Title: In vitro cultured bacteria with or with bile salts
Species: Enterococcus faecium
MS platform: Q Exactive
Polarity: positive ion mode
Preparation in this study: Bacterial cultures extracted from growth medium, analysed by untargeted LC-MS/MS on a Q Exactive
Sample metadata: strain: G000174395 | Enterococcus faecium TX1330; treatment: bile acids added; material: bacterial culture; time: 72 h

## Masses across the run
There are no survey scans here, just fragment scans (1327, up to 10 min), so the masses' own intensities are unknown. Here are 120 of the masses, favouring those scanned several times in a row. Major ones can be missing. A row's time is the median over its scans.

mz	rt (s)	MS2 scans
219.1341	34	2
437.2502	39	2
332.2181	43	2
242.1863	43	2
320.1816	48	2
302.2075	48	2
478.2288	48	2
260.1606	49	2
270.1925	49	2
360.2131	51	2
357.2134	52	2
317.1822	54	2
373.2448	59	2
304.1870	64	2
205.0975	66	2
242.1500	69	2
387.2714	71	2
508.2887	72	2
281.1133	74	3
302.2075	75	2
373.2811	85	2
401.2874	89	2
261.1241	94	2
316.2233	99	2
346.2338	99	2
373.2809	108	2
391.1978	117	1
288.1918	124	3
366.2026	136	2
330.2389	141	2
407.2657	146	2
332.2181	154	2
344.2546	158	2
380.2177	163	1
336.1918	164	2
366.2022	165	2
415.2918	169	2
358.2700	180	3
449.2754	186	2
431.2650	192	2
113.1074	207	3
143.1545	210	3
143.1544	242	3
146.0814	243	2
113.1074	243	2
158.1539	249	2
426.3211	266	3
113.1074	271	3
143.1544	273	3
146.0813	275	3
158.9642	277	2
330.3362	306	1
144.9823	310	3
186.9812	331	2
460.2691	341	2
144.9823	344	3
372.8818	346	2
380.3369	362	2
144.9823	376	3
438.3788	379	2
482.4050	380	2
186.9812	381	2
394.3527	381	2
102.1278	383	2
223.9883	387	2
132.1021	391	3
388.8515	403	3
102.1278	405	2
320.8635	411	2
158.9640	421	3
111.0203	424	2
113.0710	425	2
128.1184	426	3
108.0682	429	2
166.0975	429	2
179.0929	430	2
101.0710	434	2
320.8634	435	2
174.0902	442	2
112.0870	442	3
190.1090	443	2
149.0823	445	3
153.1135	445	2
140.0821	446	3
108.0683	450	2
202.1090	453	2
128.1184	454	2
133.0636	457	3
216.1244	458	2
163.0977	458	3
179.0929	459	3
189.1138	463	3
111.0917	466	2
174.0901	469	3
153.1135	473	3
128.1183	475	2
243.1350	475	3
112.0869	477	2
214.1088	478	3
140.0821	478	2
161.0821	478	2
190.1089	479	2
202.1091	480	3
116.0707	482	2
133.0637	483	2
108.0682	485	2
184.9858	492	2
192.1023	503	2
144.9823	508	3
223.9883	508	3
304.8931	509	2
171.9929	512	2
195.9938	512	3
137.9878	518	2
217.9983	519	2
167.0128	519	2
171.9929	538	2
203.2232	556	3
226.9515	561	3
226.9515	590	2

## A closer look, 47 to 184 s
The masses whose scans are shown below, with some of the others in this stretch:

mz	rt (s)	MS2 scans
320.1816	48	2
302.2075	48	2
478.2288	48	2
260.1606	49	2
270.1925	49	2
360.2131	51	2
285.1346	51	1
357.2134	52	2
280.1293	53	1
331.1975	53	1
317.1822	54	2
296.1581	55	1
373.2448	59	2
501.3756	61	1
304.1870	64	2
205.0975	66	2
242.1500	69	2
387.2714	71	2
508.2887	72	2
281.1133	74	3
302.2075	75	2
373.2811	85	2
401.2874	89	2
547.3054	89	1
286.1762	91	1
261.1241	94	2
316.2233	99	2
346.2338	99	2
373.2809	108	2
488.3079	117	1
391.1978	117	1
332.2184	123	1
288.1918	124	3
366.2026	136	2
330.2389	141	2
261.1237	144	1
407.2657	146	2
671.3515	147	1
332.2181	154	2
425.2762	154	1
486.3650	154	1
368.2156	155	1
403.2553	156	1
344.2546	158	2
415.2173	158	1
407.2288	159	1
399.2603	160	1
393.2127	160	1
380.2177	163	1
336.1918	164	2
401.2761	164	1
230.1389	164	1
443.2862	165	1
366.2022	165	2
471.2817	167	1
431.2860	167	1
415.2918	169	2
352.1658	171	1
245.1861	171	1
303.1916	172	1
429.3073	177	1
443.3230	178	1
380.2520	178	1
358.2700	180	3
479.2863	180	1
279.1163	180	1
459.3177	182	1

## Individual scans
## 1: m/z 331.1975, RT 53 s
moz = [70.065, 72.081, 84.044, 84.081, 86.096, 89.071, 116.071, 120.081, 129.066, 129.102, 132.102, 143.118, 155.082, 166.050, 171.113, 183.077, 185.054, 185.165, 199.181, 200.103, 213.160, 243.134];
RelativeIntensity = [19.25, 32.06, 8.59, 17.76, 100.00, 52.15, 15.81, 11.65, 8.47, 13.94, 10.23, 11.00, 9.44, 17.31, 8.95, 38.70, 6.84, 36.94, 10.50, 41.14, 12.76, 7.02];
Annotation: C14H27N4O5+; most likely C14H26N4O5 as [M+H]+. No structure assigned. (p = 1.00).
Peak assignments: 70.065 C4H8N+ | 72.081 C4H10N+ | 84.044 C4H6NO+ | 84.081 C5H10N+ | 86.096 C5H12N+ | 89.071 C3H9N2O+ | 116.071 C5H10NO2+ | 120.081 C8H10N+ | 129.066 C5H9N2O2+ | 129.102 C6H13N2O+ | 132.102 C6H14NO2+ | 143.118 C7H15N2O+ | 155.082 C7H11N2O2+ | 166.050 C8H8NO3+ | 171.113 C8H15N2O2+ | 183.077 C8H11N2O3+ | 185.165 C10H21N2O+ | 199.181 C11H23N2O+ | 200.103 C8H14N3O3+ | 213.160 C11H21N2O2+ | 243.134 C11H19N2O4+ (C3H8N2O lost)
Possible structures for C14H26N4O5 [M+H]+ (probability): Ala-Gln-Ile, CCC(C)C(NC(=O)C(CCC(N)=O)NC(=O)C(C)N)C(=O)O: 0.07 | Ala-Gln-Leu, CC(C)CC(NC(=O)C(CCC(N)=O)NC(=O)C(C)N)C(=O)O: 0.05 | other: 0.88

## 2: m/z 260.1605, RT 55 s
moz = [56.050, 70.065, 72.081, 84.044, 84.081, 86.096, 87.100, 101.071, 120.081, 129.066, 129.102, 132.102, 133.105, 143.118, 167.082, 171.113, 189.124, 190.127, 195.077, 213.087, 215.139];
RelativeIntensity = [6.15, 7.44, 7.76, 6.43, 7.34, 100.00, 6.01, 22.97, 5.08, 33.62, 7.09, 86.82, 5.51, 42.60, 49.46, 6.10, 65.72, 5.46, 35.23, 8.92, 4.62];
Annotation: C11H22N3O4+; most likely C11H21N3O4 as [M+H]+. No structure assigned. (p = 0.97).
Peak assignments: 56.050 C3H6N+ | 70.065 C4H8N+ | 72.081 C4H10N+ | 84.044 C4H6NO+ | 84.081 C5H10N+ | 86.096 C5H12N+ | 101.071 C4H9N2O+ | 120.081 C8H10N+ | 129.066 C5H9N2O2+ | 129.102 C6H13N2O+ | 132.102 C6H14NO2+ | 143.118 C7H15N2O+ | 167.082 C8H11N2O2+ | 171.113 C8H15N2O2+ (C3H7NO2 lost) | 189.124 C8H17N2O3+ (C3H5NO lost) | 215.139 C10H19N2O3+ (CH3NO lost)
Possible structures for C11H21N3O4 [M+H]+ (probability): Ala-Gly-Ile, CCC(C)C(NC(=O)CNC(=O)C(C)N)C(=O)O: 0.11 | Ala-Gly-Leu, CC(C)CC(NC(=O)CNC(=O)C(C)N)C(=O)O: 0.03 | other: 0.86

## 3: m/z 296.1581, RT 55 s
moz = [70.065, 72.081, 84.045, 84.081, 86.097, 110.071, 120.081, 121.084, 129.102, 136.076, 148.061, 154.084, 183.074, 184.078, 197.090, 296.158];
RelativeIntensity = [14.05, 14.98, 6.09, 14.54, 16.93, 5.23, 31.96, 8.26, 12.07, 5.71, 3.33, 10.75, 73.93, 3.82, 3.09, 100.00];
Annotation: C12H23N3NaO4+; most likely C12H23N3O4 as [M+Na]+. No structure assigned. (p = 0.91).
Peak assignments: 70.065 C4H8N+ | 72.081 C4H10N+ | 84.045 C4H6NO+ | 84.081 C5H10N+ | 86.097 C5H12N+ | 110.071 C5H8N3+ | 120.081 C8H10N+ | 129.102 C6H13N2O+ | 136.076 C8H10NO+ | 148.061 C5H10NO4+ | 154.084 C6H13NNaO2+ | 183.074 C6H12N2NaO3+ | 197.090 C7H14N2NaO3+ (C5H9NO lost) | 296.158 C12H23N3NaO4+ (precursor)

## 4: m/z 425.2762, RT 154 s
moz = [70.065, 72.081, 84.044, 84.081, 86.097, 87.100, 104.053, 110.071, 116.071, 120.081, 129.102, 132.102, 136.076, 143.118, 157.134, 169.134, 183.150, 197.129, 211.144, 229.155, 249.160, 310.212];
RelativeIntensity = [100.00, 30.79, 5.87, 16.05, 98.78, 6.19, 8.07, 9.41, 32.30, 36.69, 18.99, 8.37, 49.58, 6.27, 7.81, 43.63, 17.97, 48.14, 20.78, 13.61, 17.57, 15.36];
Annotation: C21H37N4O5+; most likely C21H36N4O5 as [M+H]+. No structure assigned. (p = 0.97).
Peak assignments: 70.065 C4H8N+ | 72.081 C4H10N+ | 84.044 C4H6NO+ | 84.081 C5H10N+ | 86.097 C5H12N+ | 110.071 C5H8N3+ | 116.071 C5H10NO2+ | 120.081 C8H10N+ | 129.102 C6H13N2O+ | 132.102 C6H14NO2+ | 136.076 C8H10NO+ | 143.118 C7H15N2O+ | 157.134 C8H17N2O+ | 169.134 C9H17N2O+ | 183.150 C10H19N2O+ | 197.129 C10H17N2O2+ | 211.144 C11H19N2O2+ | 229.155 C11H21N2O3+ | 249.160 C14H21N2O2+ | 310.212 C16H28N3O3+
Possible structures for C21H36N4O5 [M+H]+ (probability): CCC(C)C(NC(=O)C1CCCN1C(=O)C(N)C(C)C)C(=O)N1CCCC1C(=O)O (in silico): 0.12 | other: 0.88

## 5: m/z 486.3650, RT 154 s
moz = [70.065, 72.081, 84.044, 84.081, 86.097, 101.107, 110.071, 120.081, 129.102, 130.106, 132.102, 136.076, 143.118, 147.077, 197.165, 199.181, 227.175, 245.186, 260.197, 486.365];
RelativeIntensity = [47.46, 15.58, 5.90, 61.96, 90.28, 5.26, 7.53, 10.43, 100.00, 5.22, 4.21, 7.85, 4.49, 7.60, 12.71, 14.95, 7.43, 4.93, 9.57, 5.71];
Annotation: Composition C24H48N5O5+; not identified further. (p = 0.99).
Peak assignments: 70.065 C4H8N+ | 72.081 C4H10N+ | 84.044 C4H6NO+ | 84.081 C5H10N+ | 86.097 C5H12N+ | 101.107 C5H13N2+ | 110.071 C5H8N3+ | 120.081 C8H10N+ | 129.102 C6H13N2O+ | 132.102 C6H14NO2+ | 136.076 C8H10NO+ | 143.118 C7H15N2O+ | 147.077 C5H11N2O3+ | 197.165 C11H21N2O+ | 199.181 C11H23N2O+ | 227.175 C12H23N2O2+ | 245.186 C12H25N2O3+ | 260.197 C12H26N3O3+ | 486.365 C24H48N5O5+ (precursor)

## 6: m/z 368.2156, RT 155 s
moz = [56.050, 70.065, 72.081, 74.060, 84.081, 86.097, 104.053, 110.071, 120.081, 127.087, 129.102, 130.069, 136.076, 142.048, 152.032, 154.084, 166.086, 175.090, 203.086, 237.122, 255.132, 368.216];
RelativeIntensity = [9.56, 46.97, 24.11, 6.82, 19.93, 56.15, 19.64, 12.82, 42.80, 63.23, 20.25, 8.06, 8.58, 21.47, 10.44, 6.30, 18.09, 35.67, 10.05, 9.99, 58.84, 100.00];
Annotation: C16H31N3NaO5+; most likely C16H31N3O5 as [M+Na]+. No structure assigned. (p = 0.92).
Peak assignments: 56.050 C3H6N+ | 70.065 C4H8N+ | 72.081 C4H10N+ | 74.060 C3H8NO+ | 84.081 C5H10N+ | 86.097 C5H12N+ | 110.071 C5H8N3+ | 120.081 C8H10N+ | 127.087 C6H11N2O+ | 129.102 C6H13N2O+ | 136.076 C8H10NO+ | 142.048 C4H9NNaO3+ | 152.032 C5H7NNaO3+ | 154.084 C6H13NNaO2+ | 166.086 C9H12NO2+ | 237.122 C10H18N2NaO3+ | 255.132 C10H20N2NaO4+ | 368.216 C16H31N3NaO5+ (precursor)

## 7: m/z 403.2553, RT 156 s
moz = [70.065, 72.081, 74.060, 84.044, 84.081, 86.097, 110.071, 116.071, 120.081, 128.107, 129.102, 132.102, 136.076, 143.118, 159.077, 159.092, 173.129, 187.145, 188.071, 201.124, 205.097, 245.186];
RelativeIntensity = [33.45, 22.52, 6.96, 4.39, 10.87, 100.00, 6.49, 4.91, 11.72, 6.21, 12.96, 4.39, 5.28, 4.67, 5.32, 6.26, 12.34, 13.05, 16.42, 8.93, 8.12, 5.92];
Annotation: C18H35N4O6+; most likely C18H34N4O6 as [M+H]+. No structure assigned. (p = 0.92).
Peak assignments: 70.065 C4H8N+ | 72.081 C4H10N+ | 74.060 C3H8NO+ | 84.044 C4H6NO+ | 84.081 C5H10N+ | 86.097 C5H12N+ | 110.071 C5H8N3+ | 116.071 C5H10NO2+ | 120.081 C8H10N+ | 128.107 C7H14NO+ | 129.102 C6H13N2O+ | 132.102 C6H14NO2+ | 136.076 C8H10NO+ | 143.118 C7H15N2O+ | 159.077 C6H11N2O3+ | 159.092 C10H11N2+ | 173.129 C8H17N2O2+ | 187.145 C9H19N2O2+ | 188.071 C11H10NO2+ | 201.124 C9H17N2O3+ | 205.097 C11H13N2O2+ | 245.186 C12H25N2O3+

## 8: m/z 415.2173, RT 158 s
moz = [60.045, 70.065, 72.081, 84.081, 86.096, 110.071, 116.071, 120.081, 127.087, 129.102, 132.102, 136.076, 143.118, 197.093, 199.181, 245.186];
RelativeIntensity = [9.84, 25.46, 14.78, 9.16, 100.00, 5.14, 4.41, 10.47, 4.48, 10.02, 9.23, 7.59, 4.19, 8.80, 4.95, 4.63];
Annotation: C18H31N4O7+; most likely C18H30N4O7 as [M+H]+. No structure assigned. (p = 0.92).
Peak assignments: 60.045 C2H6NO+ | 70.065 C4H8N+ | 72.081 C4H10N+ | 84.081 C5H10N+ | 86.096 C5H12N+ | 110.071 C5H8N3+ | 116.071 C5H10NO2+ | 120.081 C8H10N+ | 127.087 C6H11N2O+ | 129.102 C6H13N2O+ | 132.102 C6H14NO2+ | 136.076 C8H10NO+ | 143.118 C7H15N2O+ | 197.093 C9H13N2O3+ | 199.181 C11H23N2O+ | 245.186 C12H25N2O3+

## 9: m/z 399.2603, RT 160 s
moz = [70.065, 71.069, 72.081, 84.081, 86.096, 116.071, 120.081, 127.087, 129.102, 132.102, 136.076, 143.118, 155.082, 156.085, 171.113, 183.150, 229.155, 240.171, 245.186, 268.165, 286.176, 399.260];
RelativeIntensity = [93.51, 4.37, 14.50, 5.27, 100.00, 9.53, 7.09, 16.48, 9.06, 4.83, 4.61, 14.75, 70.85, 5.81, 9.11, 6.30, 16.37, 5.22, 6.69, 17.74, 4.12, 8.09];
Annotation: C19H35N4O5+; most likely C19H34N4O5 as [M+H]+. No structure assigned. (p = 1.00).
Peak assignments: 70.065 C4H8N+ | 72.081 C4H10N+ | 84.081 C5H10N+ | 86.096 C5H12N+ | 116.071 C5H10NO2+ | 120.081 C8H10N+ | 127.087 C6H11N2O+ | 129.102 C6H13N2O+ | 132.102 C6H14NO2+ | 136.076 C8H10NO+ | 143.118 C7H15N2O+ | 155.082 C7H11N2O2+ | 171.113 C8H15N2O2+ | 183.150 C10H19N2O+ | 229.155 C11H21N2O3+ | 240.171 C12H22N3O2+ | 245.186 C12H25N2O3+ | 268.165 C13H22N3O3+ | 286.176 C13H24N3O4+ | 399.260 C19H35N4O5+ (precursor)

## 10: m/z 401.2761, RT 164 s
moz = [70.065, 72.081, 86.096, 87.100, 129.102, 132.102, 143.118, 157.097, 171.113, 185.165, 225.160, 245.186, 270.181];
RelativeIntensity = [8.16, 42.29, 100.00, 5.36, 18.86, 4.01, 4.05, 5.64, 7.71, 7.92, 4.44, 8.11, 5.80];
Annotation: C19H37N4O5+; most likely C19H36N4O5 as [M+H]+. No structure assigned. (p = 0.99).
Peak assignments: 70.065 C4H8N+ | 72.081 C4H10N+ | 86.096 C5H12N+ | 129.102 C6H13N2O+ | 132.102 C6H14NO2+ | 143.118 C7H15N2O+ | 157.097 C7H13N2O2+ | 171.113 C8H15N2O2+ | 185.165 C10H21N2O+ | 225.160 C12H21N2O2+ | 245.186 C12H25N2O3+ | 270.181 C13H24N3O3+

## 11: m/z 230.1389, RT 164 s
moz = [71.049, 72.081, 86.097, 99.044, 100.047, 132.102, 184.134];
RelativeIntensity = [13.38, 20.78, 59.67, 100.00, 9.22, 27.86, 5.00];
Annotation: C11H20NO4+; most likely C11H19NO4 as [M+H]+. No structure assigned. (p = 1.00).
Peak assignments: 71.049 C4H7O+ | 72.081 C4H10N+ | 86.097 C5H12N+ | 99.044 C5H7O2+ | 132.102 C6H14NO2+ (C5H6O2 lost) | 184.134 C10H18NO2+ (CH2O2 lost)
Possible structures for C11H19NO4 [M+H]+ (probability): 4-methyl-2-(4-oxopentanoylamino)pentanoic acid, CC(=O)CCC(=O)NC(CC(C)C)C(=O)O: 0.24 | 3-methyl-2-(4-oxopentanoylamino)pentanoic acid, CCC(C)C(NC(=O)CCC(C)=O)C(=O)O (in silico): 0.03 | other: 0.73

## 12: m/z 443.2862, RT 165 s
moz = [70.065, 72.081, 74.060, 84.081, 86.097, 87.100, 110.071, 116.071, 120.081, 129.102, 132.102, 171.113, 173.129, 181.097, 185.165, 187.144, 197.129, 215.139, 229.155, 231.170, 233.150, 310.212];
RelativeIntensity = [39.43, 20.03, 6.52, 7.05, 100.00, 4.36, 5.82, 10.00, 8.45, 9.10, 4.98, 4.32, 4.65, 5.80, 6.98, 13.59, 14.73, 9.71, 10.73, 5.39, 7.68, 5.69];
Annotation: C21H39N4O6+; most likely C21H38N4O6 as [M+H]+. No structure assigned. (p = 0.98).
Peak assignments: 70.065 C4H8N+ | 72.081 C4H10N+ | 74.060 C3H8NO+ | 84.081 C5H10N+ | 86.097 C5H12N+ | 110.071 C5H8N3+ | 116.071 C5H10NO2+ | 120.081 C8H10N+ | 129.102 C6H13N2O+ | 132.102 C6H14NO2+ | 171.113 C8H15N2O2+ | 173.129 C8H17N2O2+ | 181.097 C9H13N2O2+ | 185.165 C10H21N2O+ | 187.144 C9H19N2O2+ | 197.129 C10H17N2O2+ | 215.139 C10H19N2O3+ | 229.155 C11H21N2O3+ | 231.170 C11H23N2O3+ | 233.150 C10H21N2O4+ | 310.212 C16H28N3O3+

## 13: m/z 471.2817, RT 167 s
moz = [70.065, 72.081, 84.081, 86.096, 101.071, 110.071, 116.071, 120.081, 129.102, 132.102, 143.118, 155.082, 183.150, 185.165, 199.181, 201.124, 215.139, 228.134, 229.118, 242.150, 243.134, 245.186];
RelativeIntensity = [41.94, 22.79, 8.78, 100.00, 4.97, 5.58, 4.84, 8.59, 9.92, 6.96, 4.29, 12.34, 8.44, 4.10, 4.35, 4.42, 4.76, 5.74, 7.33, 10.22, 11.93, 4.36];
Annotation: Composition C22H39N4O7+; not identified further. (p = 0.98).
Peak assignments: 70.065 C4H8N+ | 72.081 C4H10N+ | 84.081 C5H10N+ | 86.096 C5H12N+ | 101.071 C4H9N2O+ | 110.071 C5H8N3+ | 116.071 C5H10NO2+ | 120.081 C8H10N+ | 129.102 C6H13N2O+ | 132.102 C6H14NO2+ | 143.118 C7H15N2O+ | 155.082 C7H11N2O2+ | 183.150 C10H19N2O+ | 185.165 C10H21N2O+ | 199.181 C11H23N2O+ | 201.124 C9H17N2O3+ | 215.139 C10H19N2O3+ | 228.134 C10H18N3O3+ | 229.118 C10H17N2O4+ | 242.150 C11H20N3O3+ | 243.134 C11H19N2O4+ | 245.186 C12H25N2O3+

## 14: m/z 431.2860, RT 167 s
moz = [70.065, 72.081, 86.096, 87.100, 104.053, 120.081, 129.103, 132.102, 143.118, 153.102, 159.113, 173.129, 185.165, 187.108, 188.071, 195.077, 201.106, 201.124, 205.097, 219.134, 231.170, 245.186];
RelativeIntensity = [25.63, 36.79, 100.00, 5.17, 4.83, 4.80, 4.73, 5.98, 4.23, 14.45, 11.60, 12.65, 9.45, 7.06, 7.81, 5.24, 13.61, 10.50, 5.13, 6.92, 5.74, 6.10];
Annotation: C20H39N4O6+; most likely C20H38N4O6 as [M+H]+. No structure assigned. (p = 0.94).
Peak assignments: 70.065 C4H8N+ | 72.081 C4H10N+ | 86.096 C5H12N+ | 120.081 C8H10N+ | 129.103 C6H13N2O+ | 132.102 C6H14NO2+ | 143.118 C7H15N2O+ | 153.102 C8H13N2O+ | 159.113 C7H15N2O2+ | 173.129 C8H17N2O2+ | 185.165 C10H21N2O+ | 187.108 C8H15N2O3+ | 188.071 C11H10NO2+ | 195.077 C9H11N2O3+ | 201.124 C9H17N2O3+ | 205.097 C11H13N2O2+ | 219.134 C9H19N2O4+ | 231.170 C11H23N2O3+ | 245.186 C12H25N2O3+

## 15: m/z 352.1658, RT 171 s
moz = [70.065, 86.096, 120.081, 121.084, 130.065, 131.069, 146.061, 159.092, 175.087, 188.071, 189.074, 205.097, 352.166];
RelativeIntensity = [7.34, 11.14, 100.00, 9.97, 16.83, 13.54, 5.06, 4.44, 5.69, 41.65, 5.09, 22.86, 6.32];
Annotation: Level 2: H-phe-trp-oh | C20H21N3O3 | [M+H]+ | C(c1ccccc1)C(N)C(=O)NC(Cc1c[nH]c2ccccc12)C(=O)O.
Peak assignments: 70.065 C4H8N+ | 86.096 C5H12N+ | 120.081 C8H10N+ phenylalanine immonium | 130.065 C9H8N+ indolylmethyl (quinolinium) | 146.061 C9H8NO+ | 159.092 C10H11N2+ tryptophan immonium | 175.087 C10H11N2O+ | 188.071 C11H10NO2+ | 205.097 C11H13N2O2+ | 352.166 C20H22N3O3+ (precursor)

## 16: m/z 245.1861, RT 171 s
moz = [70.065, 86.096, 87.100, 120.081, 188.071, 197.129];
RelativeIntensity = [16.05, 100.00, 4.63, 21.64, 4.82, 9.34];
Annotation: C12H25N2O3+; most likely C12H24N2O3 as [M+H]+. No structure assigned. (p = 0.97). Class: Carboxylic acids and derivatives.
Peak assignments: 70.065 C4H8N+ | 86.096 C5H12N+ | 120.081 C8H10N+ | 197.129 C10H17N2O2+
Possible structures for C12H24N2O3 [M+H]+ (probability): Isoleucylisoleucine, CCC(C)C(N)C(=O)NC(C(=O)O)C(C)CC: 0.08 | H-Leu-Ile-OH, CCC(C)C(NC(=O)C(N)CC(C)C)C(=O)O: 0.06 | Leucylleucine, CC(C)CC(N)C(=O)NC(CC(C)C)C(=O)O: 0.05 | H-Ile-Leu-OH, CCC(C)C(N)C(=O)NC(CC(C)C)C(=O)O: 0.04 | other: 0.77

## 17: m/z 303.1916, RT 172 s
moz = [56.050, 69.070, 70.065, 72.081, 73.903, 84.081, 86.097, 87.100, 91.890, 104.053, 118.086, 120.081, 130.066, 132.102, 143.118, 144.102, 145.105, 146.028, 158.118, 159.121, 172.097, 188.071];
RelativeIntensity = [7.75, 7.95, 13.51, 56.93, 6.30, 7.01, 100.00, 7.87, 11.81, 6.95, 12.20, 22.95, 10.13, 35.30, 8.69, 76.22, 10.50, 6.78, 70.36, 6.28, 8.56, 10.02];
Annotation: C14H27N2O5+; most likely C14H26N2O5 as [M+H]+. No structure assigned. (p = 0.95).
Peak assignments: 56.050 C3H6N+ | 69.070 C5H9+ | 70.065 C4H8N+ | 72.081 C4H10N+ | 84.081 C5H10N+ | 86.097 C5H12N+ | 118.086 C5H12NO2+ | 120.081 C8H10N+ | 130.066 C9H8N+ | 132.102 C6H14NO2+ | 143.118 C7H15N2O+ | 144.102 C7H14NO2+ | 158.118 C8H16NO2+ | 172.097 C8H14NO3+

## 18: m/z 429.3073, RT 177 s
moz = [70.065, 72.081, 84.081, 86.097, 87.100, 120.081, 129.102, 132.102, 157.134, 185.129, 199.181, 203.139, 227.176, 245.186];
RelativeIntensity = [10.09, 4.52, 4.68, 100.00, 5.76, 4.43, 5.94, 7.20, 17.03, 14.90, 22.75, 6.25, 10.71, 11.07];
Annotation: C21H41N4O5+; most likely C21H40N4O5 as [M+H]+. No structure assigned. (p = 0.99).
Peak assignments: 70.065 C4H8N+ | 72.081 C4H10N+ | 84.081 C5H10N+ | 86.097 C5H12N+ | 120.081 C8H10N+ | 129.102 C6H13N2O+ | 132.102 C6H14NO2+ | 157.134 C8H17N2O+ | 185.129 C9H17N2O2+ | 199.181 C11H23N2O+ | 203.139 C9H19N2O3+ | 227.176 C12H23N2O2+ | 245.186 C12H25N2O3+

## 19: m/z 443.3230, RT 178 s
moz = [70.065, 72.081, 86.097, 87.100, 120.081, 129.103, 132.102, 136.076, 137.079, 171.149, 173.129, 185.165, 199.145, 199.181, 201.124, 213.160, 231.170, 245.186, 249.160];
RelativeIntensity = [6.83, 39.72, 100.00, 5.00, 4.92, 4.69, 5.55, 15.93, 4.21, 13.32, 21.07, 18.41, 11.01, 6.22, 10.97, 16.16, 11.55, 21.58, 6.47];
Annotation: C22H43N4O5+; most likely C22H42N4O5 as [M+H]+. No structure assigned. (p = 0.98).
Peak assignments: 70.065 C4H8N+ | 72.081 C4H10N+ | 86.097 C5H12N+ | 120.081 C8H10N+ | 129.103 C6H13N2O+ | 132.102 C6H14NO2+ | 136.076 C8H10NO+ | 171.149 C9H19N2O+ | 173.129 C8H17N2O2+ | 185.165 C10H21N2O+ | 199.145 C10H19N2O2+ | 199.181 C11H23N2O+ | 201.124 C9H17N2O3+ | 213.160 C11H21N2O2+ | 231.170 C11H23N2O3+ | 245.186 C12H25N2O3+

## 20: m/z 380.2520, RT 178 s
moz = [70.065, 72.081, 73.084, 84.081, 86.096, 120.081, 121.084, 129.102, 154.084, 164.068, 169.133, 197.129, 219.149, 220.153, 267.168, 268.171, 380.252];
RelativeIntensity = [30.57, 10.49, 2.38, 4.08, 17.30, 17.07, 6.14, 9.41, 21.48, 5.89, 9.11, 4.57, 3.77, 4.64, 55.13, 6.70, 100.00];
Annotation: C18H35N3NaO4+; most likely C18H35N3O4 as [M+Na]+. No structure assigned. (p = 0.90).
Peak assignments: 70.065 C4H8N+ | 72.081 C4H10N+ | 84.081 C5H10N+ | 86.096 C5H12N+ | 120.081 C8H10N+ | 129.102 C6H13N2O+ | 154.084 C6H13NNaO2+ | 164.068 C7H11NNaO2+ | 169.133 C9H17N2O+ | 197.129 C10H17N2O2+ | 267.168 C12H24N2NaO3+ | 380.252 C18H35N3NaO4+ (precursor)

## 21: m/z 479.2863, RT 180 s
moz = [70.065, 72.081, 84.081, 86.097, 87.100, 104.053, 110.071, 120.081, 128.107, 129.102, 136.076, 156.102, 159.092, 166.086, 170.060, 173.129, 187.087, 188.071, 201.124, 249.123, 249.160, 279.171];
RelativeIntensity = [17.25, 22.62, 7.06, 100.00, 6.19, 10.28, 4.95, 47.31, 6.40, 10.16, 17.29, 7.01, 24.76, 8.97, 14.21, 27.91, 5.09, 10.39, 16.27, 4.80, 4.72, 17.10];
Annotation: C24H39N4O6+; most likely C24H38N4O6 as [M+H]+. No structure assigned. (p = 0.94).
Peak assignments: 70.065 C4H8N+ | 72.081 C4H10N+ | 84.081 C5H10N+ | 86.097 C5H12N+ | 110.071 C5H8N3+ | 120.081 C8H10N+ | 128.107 C7H14NO+ | 129.102 C6H13N2O+ | 136.076 C8H10NO+ | 156.102 C8H14NO2+ | 159.092 C10H11N2+ | 166.086 C9H12NO2+ | 170.060 C11H8NO+ | 173.129 C8H17N2O2+ | 187.087 C11H11N2O+ | 188.071 C11H10NO2+ | 201.124 C9H17N2O3+ | 249.123 C13H17N2O3+ | 249.160 C14H21N2O2+ | 279.171 C15H23N2O3+

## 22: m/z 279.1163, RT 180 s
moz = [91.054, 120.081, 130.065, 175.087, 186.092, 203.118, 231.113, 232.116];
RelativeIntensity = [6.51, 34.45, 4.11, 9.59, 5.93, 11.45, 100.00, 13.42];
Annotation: C14H19N2O2S+; most likely C14H18N2O2S as [M+H]+. No structure assigned. (p = 1.00).
Peak assignments: 91.054 C7H7+ | 120.081 C8H10N+ | 130.065 C9H8N+ | 175.087 C10H11N2O+ | 186.092 C12H12NO+ (C2H7NOS lost) | 203.118 C12H15N2O+ (C2H4OS lost) | 231.113 C13H15N2O2+ (CH4S lost)
Possible structures for C14H18N2O2S [M+H]+ (probability): 3-benzyl-6-(2-methylsulfanylethyl)piperazine-2,5-dione, CSCCC1NC(=O)C(Cc2ccccc2)NC1=O (in silico): 0.16 | other: 0.84

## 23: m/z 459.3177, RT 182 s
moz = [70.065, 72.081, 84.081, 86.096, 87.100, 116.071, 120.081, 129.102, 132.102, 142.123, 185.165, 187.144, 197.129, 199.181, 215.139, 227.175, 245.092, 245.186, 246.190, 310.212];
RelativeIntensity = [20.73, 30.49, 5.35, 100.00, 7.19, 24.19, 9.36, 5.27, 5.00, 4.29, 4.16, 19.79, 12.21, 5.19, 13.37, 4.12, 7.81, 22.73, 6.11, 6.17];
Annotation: C22H43N4O6+; most likely C22H42N4O6 as [M+H]+. No structure assigned. (p = 0.93).
Peak assignments: 70.065 C4H8N+ | 72.081 C4H10N+ | 84.081 C5H10N+ | 86.096 C5H12N+ | 116.071 C5H10NO2+ | 120.081 C8H10N+ | 129.102 C6H13N2O+ | 132.102 C6H14NO2+ | 142.123 C8H16NO+ | 185.165 C10H21N2O+ | 187.144 C9H19N2O2+ | 197.129 C10H17N2O2+ | 199.181 C11H23N2O+ | 215.139 C10H19N2O3+ | 227.175 C12H23N2O2+ | 245.092 C13H13N2O3+ | 245.186 C12H25N2O3+ | 310.212 C16H28N3O3+

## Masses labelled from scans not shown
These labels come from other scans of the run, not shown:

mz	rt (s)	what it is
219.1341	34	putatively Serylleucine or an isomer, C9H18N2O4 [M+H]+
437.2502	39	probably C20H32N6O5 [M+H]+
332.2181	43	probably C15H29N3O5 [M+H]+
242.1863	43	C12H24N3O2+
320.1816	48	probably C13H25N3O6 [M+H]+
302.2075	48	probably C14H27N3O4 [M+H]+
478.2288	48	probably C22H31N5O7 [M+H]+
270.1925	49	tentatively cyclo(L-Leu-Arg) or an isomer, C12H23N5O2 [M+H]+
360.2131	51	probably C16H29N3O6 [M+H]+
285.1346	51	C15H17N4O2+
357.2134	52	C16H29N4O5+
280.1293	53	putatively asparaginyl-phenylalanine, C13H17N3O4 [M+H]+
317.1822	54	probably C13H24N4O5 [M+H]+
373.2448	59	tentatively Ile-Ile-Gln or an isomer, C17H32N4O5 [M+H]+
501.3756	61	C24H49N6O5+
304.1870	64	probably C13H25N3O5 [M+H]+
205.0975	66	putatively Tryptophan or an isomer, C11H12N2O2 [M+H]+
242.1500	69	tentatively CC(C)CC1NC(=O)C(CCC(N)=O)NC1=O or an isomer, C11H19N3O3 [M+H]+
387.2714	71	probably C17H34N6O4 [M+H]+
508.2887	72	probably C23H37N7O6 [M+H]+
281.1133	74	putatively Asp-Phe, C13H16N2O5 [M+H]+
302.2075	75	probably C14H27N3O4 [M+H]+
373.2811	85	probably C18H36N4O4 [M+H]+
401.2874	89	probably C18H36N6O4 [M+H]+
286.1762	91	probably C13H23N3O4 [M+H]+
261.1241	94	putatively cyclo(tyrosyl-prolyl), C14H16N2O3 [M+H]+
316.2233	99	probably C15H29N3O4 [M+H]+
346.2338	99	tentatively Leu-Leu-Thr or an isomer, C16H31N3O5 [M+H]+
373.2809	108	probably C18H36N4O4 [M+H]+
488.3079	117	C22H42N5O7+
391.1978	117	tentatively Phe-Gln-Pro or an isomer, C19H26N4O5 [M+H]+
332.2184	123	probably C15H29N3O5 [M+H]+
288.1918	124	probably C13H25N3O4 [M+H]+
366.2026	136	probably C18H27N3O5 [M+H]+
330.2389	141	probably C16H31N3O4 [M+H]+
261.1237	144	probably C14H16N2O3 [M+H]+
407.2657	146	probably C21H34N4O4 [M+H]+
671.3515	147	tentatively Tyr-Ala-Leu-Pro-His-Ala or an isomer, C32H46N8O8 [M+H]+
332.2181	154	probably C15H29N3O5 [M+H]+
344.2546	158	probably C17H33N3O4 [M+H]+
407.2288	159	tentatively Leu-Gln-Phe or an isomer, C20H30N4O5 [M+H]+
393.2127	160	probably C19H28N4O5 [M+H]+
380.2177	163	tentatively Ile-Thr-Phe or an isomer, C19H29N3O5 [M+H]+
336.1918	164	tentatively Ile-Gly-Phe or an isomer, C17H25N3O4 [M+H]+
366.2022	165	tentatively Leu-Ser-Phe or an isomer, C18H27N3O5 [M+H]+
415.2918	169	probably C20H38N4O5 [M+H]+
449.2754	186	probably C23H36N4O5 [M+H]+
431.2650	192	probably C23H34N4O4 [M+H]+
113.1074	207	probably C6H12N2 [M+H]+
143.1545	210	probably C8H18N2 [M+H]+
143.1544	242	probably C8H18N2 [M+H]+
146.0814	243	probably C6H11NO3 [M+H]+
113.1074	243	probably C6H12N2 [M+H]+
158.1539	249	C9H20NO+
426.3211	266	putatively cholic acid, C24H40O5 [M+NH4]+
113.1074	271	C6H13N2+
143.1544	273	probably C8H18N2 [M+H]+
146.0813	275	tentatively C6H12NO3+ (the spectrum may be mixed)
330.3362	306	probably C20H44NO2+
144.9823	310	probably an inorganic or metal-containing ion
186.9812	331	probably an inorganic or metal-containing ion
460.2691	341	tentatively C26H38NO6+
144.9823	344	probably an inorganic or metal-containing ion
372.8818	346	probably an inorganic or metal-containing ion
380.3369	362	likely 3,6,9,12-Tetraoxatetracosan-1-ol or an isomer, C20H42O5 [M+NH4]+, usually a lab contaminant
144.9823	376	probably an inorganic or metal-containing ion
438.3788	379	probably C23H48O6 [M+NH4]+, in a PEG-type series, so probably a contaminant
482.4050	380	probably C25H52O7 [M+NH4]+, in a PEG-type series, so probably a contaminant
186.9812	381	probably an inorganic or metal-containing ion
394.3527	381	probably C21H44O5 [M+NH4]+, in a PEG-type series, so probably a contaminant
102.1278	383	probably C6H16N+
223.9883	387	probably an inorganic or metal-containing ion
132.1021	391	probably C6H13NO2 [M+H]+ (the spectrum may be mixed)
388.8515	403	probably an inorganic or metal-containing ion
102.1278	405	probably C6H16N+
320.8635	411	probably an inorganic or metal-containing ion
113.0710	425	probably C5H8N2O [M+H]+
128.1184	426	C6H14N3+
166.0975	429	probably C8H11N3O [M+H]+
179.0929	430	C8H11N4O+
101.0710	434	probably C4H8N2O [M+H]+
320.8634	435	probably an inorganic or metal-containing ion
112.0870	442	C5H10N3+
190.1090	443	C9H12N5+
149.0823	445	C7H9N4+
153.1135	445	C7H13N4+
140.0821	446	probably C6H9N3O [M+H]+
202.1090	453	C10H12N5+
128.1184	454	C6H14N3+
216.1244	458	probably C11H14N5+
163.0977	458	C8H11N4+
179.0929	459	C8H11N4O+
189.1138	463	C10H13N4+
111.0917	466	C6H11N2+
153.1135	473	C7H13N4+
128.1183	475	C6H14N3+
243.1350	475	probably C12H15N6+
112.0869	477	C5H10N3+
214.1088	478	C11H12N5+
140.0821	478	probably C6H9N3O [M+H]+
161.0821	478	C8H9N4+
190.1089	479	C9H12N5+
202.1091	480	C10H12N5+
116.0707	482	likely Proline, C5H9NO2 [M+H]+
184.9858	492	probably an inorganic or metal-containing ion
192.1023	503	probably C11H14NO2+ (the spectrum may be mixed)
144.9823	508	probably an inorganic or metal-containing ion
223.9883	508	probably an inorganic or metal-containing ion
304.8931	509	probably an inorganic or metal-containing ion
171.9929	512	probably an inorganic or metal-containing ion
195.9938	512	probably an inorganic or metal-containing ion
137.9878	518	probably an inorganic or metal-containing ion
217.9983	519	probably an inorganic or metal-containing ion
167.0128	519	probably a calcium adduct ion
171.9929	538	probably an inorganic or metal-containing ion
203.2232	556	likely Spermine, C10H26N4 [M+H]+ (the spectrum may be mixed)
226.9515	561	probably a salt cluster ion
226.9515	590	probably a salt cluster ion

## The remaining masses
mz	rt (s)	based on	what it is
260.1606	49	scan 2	probably C11H21N3O4 [M+H]+
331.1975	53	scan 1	probably C14H26N4O5 [M+H]+
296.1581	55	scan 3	probably C12H23N3O4 [M+Na]+
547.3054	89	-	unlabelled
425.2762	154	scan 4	probably C21H36N4O5 [M+H]+
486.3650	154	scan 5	C24H48N5O5+
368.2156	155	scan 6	probably C16H31N3O5 [M+Na]+
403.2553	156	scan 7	probably C18H34N4O6 [M+H]+
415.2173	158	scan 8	probably C18H30N4O7 [M+H]+
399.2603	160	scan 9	probably C19H34N4O5 [M+H]+
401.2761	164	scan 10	probably C19H36N4O5 [M+H]+
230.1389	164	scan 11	probably C11H19NO4 [M+H]+
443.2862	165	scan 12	probably C21H38N4O6 [M+H]+
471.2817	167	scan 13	C22H39N4O7+
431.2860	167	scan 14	probably C20H38N4O6 [M+H]+
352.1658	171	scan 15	putatively H-phe-trp-oh, C20H21N3O3 [M+H]+
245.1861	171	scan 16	probably C12H24N2O3 [M+H]+
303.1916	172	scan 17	probably C14H26N2O5 [M+H]+
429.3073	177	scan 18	probably C21H40N4O5 [M+H]+
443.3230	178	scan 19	probably C22H42N4O5 [M+H]+
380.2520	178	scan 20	probably C18H35N3O4 [M+Na]+
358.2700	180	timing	probably [M+H]+ of the molecule that gives 380.2520 (C18H35N3O4)
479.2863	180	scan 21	probably C24H38N4O6 [M+H]+
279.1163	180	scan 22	probably C14H18N2O2S [M+H]+
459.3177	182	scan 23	probably C22H42N4O6 [M+H]+
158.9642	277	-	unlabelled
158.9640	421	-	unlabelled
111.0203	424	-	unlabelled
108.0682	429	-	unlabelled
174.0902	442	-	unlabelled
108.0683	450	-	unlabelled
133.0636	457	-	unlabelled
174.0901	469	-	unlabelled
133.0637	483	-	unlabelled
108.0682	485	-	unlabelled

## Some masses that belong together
- At 178 s, 2 masses probably come from one molecule, C18H35N3O4: 380.2520 [M+Na]+ and 358.2700 [M+H]+.